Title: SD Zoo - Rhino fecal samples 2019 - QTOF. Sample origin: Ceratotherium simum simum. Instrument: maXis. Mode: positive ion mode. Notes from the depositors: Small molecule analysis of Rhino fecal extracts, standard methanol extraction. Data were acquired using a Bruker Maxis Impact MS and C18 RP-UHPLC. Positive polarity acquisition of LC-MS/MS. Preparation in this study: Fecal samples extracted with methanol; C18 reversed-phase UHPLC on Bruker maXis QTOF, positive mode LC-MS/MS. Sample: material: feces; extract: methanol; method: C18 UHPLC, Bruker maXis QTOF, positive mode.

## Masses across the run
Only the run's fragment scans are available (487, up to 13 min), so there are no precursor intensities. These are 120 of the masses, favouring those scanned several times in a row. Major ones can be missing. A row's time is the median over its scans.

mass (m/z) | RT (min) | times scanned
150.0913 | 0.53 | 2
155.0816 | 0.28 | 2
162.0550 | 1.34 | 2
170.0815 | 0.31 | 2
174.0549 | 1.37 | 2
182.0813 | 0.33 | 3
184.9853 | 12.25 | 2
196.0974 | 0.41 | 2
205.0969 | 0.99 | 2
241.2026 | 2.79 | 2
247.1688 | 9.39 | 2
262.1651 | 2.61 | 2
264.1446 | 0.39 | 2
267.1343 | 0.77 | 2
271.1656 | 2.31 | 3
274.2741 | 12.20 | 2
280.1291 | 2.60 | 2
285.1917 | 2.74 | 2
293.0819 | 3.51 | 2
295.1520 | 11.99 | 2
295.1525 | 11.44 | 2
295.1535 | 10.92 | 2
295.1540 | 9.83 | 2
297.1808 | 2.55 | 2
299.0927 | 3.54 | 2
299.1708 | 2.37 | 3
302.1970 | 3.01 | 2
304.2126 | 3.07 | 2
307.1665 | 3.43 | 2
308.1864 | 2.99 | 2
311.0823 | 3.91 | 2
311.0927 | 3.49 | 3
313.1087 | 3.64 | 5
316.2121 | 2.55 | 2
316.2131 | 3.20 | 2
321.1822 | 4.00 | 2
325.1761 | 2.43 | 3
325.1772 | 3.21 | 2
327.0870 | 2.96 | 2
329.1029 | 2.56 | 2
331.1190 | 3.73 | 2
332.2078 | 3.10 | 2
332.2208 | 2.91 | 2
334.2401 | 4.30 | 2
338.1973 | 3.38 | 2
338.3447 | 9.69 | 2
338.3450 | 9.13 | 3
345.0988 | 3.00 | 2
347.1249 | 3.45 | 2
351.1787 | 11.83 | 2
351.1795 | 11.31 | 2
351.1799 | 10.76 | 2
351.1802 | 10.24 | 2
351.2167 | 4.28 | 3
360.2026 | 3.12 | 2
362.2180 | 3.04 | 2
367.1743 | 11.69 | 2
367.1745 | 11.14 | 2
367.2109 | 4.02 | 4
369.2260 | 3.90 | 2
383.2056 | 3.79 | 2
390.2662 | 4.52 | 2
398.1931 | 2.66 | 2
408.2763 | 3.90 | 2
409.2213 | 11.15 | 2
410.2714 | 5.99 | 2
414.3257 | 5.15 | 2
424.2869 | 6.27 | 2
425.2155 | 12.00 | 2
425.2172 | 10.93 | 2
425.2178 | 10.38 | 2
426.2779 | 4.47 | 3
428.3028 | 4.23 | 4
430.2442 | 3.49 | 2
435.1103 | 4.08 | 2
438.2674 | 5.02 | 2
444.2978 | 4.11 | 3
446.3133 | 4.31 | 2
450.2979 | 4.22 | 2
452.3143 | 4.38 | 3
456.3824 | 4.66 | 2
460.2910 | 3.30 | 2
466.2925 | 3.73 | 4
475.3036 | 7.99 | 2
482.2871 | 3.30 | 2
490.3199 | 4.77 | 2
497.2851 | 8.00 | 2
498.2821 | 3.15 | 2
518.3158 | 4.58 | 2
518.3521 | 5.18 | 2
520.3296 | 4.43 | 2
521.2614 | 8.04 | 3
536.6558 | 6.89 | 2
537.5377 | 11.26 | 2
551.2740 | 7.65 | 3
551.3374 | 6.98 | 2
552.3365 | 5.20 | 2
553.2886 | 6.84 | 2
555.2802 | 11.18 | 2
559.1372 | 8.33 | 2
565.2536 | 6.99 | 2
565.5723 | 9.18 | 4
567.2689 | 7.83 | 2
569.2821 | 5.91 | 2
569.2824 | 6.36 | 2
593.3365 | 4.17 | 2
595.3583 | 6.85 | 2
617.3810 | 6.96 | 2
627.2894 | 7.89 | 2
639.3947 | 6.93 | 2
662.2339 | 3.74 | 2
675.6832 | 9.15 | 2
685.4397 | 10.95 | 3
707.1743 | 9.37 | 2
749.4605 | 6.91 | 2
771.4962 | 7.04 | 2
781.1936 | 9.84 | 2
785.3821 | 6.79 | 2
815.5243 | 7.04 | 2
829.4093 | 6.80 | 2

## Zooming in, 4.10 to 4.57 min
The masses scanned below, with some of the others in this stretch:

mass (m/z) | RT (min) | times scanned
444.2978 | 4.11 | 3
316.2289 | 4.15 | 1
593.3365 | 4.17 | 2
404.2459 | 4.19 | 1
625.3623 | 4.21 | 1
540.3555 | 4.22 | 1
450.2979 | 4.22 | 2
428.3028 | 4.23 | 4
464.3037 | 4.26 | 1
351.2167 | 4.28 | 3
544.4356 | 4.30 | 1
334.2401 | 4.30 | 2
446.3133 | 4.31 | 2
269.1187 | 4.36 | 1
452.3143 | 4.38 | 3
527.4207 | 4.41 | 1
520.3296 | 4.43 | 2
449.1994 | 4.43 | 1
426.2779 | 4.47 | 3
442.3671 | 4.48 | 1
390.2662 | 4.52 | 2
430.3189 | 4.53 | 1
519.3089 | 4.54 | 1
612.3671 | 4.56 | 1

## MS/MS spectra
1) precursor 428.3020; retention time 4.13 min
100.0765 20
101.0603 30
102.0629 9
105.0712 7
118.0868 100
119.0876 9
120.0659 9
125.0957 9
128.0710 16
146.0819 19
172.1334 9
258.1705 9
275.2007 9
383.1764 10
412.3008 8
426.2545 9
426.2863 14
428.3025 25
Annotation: Tentative composition C23H42NO6+.

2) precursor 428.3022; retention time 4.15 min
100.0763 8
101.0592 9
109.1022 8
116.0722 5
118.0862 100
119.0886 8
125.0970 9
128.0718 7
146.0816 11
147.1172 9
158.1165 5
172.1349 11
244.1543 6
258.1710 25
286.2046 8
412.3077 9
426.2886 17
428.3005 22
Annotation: Tentative composition C23H42NO6+.

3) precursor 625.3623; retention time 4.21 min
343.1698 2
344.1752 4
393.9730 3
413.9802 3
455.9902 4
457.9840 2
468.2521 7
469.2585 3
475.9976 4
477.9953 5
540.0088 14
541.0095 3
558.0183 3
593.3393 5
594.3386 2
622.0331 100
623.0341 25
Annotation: The ion is C34H49N4O7+. This scan alone may not settle the call. Much of the strong signal is not assigned to this ion.

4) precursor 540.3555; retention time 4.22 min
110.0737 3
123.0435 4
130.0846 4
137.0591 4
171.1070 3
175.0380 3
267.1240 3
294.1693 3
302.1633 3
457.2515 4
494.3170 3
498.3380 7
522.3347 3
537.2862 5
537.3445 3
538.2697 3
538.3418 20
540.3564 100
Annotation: Losses from the precursor: C2H6O to 494.3170. No formula scored well. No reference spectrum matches.

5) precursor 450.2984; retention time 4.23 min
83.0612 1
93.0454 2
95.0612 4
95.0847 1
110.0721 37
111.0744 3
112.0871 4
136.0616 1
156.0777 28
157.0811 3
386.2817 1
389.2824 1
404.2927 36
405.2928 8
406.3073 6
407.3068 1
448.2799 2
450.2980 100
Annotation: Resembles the [M+H]+ spectrum of FA 18:2 amide of histidine (m/z 418.3064); the precursor differs by +O2. Ion C24H40N3O5+, neutral C24H39N3O5. The scaffold is a hypothesis.

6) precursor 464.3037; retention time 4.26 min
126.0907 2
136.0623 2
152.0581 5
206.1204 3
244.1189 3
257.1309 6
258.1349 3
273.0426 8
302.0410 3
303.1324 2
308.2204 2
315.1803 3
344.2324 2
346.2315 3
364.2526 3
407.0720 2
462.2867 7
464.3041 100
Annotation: Tentative composition C26H42NO6+. This scan alone may not settle the call.

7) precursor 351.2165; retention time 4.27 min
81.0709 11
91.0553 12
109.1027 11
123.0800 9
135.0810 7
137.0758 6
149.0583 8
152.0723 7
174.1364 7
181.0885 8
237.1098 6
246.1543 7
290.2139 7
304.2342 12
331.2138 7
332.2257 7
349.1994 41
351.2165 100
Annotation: Tentative composition C20H31O5+. This scan alone may not settle the call.

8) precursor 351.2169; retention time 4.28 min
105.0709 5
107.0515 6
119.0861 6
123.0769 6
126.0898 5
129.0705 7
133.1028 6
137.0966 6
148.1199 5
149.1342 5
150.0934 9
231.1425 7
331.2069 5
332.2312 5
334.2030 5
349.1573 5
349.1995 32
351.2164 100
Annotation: Tentative composition C20H31O5+.

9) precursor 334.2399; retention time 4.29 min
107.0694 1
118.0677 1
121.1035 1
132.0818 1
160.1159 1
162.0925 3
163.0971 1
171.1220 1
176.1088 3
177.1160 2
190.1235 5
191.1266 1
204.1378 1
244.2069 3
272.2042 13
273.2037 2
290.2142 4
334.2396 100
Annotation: Likely formula C20H31NO3 ([M+H]+, ion C20H32NO3+).

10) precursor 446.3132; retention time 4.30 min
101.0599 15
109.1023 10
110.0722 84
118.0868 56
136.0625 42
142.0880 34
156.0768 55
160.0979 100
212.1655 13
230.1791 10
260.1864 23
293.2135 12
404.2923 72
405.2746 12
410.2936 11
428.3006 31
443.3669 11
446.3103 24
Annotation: Losses from the precursor: H2O to 428.3006, 2 H2O to 410.2936. Tentative composition C23H44NO7+. This ion alone may not settle the call.

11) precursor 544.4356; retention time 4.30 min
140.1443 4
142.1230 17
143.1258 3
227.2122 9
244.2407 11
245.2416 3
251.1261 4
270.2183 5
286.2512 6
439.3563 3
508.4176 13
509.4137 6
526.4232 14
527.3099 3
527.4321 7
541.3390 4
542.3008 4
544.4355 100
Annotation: Losses from the precursor: H2O to 526.4232, 2 H2O to 508.4176. Small ions: 140.1443 C9H18N+. No formula scored well. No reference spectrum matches.

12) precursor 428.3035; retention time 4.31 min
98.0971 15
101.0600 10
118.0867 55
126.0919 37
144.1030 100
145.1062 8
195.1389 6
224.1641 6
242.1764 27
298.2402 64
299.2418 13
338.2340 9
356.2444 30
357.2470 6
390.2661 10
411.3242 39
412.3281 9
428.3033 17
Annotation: Tentative composition C23H42NO6+.

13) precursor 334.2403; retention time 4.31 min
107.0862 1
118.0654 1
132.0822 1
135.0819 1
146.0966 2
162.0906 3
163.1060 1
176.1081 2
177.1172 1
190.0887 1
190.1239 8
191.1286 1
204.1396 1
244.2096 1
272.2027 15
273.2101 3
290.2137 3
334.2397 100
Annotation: Likely formula C20H31NO3 ([M+H]+, ion C20H32NO3+).

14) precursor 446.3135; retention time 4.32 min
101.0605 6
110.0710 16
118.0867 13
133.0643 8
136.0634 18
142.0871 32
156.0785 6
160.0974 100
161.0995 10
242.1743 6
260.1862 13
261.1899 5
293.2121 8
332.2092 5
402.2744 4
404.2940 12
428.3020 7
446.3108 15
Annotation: Tentative composition C23H44NO7+.

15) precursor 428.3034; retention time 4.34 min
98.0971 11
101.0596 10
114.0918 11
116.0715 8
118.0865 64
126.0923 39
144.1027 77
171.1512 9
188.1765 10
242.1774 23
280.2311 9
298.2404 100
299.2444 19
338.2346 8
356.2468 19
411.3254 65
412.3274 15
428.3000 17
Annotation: Tentative composition C23H42NO6+.

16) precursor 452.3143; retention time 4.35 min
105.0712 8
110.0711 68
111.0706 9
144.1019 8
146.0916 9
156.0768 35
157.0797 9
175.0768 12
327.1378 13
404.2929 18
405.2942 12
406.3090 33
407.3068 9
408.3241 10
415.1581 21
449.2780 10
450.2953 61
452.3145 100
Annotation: Losses from the precursor: CO2 to 408.3241, CH2O2 to 406.3090. Tentative composition C24H42N3O5+. This scan alone may not settle the call.

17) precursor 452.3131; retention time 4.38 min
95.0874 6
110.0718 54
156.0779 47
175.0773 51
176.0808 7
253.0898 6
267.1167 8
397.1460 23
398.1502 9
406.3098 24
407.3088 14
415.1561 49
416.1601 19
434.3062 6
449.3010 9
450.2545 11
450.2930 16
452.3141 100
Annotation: Losses from the precursor: CH2O2 to 406.3098. Likely formula C24H41N3O5 ([M+H]+, ion C24H42N3O5+).

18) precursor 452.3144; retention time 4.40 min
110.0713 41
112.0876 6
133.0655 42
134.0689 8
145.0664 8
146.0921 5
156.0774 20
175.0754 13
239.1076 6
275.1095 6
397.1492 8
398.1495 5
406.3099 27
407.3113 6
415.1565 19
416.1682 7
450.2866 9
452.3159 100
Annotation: Losses from the precursor: CH2O2 to 406.3099. Tentative composition C24H42N3O5+. This scan alone may not settle the call.

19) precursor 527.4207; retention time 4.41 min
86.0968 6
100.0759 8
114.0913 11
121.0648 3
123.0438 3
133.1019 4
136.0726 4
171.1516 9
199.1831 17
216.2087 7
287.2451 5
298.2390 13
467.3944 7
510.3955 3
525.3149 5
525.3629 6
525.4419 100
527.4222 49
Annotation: The ion is C28H55N4O5+. This scan alone may not settle the call. Much of the strong signal is not assigned to this ion.

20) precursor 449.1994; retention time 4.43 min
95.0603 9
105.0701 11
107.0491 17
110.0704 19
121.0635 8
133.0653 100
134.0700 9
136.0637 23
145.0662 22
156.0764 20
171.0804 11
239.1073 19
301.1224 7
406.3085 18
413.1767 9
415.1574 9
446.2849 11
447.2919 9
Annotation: Tentative composition C27H29O6+. This scan alone may not settle the call.

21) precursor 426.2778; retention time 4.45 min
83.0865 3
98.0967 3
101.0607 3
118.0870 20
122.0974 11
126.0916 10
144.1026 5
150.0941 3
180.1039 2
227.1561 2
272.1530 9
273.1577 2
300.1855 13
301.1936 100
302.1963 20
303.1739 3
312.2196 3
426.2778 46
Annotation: Tentative composition C25H36N3O3+.

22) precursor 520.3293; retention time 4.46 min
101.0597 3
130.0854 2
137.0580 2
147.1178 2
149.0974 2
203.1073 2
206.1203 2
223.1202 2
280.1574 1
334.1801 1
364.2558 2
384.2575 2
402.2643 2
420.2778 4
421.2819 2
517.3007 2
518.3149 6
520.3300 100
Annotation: Small ions: 149.0974 C10H13O+, 147.1178 C11H15+. No formula scored well. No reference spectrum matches.

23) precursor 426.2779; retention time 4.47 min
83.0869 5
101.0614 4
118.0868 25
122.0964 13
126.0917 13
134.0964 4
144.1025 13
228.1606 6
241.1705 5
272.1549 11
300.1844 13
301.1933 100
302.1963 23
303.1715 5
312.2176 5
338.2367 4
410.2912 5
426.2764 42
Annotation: Small ions: 122.0964 C8H12N+, 118.0868 C5H12NO2+. No formula scored well. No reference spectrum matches.

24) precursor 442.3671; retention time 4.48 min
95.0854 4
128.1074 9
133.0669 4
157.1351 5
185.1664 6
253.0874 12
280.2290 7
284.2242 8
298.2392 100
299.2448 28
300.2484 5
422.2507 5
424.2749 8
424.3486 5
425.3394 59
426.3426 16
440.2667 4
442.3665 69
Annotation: Losses from the precursor: NH3 to 425.3394. Likely formula C24H47N3O4 ([M+H]+, ion C24H48N3O4+).

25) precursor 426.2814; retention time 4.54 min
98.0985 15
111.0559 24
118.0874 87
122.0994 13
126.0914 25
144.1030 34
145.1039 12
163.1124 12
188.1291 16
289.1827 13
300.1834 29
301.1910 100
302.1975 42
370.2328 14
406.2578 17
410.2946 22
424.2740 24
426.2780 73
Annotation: Small ions: 144.1030 C7H14NO2+, 118.0874 C5H12NO2+, 111.0559 C5H7N2O+. No formula scored well. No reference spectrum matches.

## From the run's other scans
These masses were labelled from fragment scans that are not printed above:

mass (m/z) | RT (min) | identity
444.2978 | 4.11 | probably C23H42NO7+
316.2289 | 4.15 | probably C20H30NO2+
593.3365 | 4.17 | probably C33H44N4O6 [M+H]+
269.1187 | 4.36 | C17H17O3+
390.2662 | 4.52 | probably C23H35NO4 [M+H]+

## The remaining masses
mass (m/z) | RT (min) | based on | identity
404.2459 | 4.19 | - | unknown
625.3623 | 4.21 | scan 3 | probably C34H49N4O7+ (the spectrum may be mixed)
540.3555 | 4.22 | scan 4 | unknown
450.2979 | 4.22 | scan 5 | probably C24H39N3O5 [M+H]+
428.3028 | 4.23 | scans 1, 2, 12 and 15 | tentatively C23H42NO6+
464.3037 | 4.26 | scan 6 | tentatively C26H42NO6+
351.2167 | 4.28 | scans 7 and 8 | tentatively C20H31O5+
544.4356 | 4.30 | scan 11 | unknown
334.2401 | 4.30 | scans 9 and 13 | probably C20H31NO3 [M+H]+
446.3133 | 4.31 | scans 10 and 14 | tentatively C23H44NO7+
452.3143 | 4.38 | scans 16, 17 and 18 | probably C24H41N3O5 [M+H]+
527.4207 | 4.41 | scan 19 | probably C28H55N4O5+ (the spectrum may be mixed)
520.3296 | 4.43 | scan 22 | unknown
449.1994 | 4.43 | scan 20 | tentatively C27H29O6+
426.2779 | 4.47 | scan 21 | tentatively C25H36N3O3+
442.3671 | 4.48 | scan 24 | probably C24H47N3O4 [M+H]+
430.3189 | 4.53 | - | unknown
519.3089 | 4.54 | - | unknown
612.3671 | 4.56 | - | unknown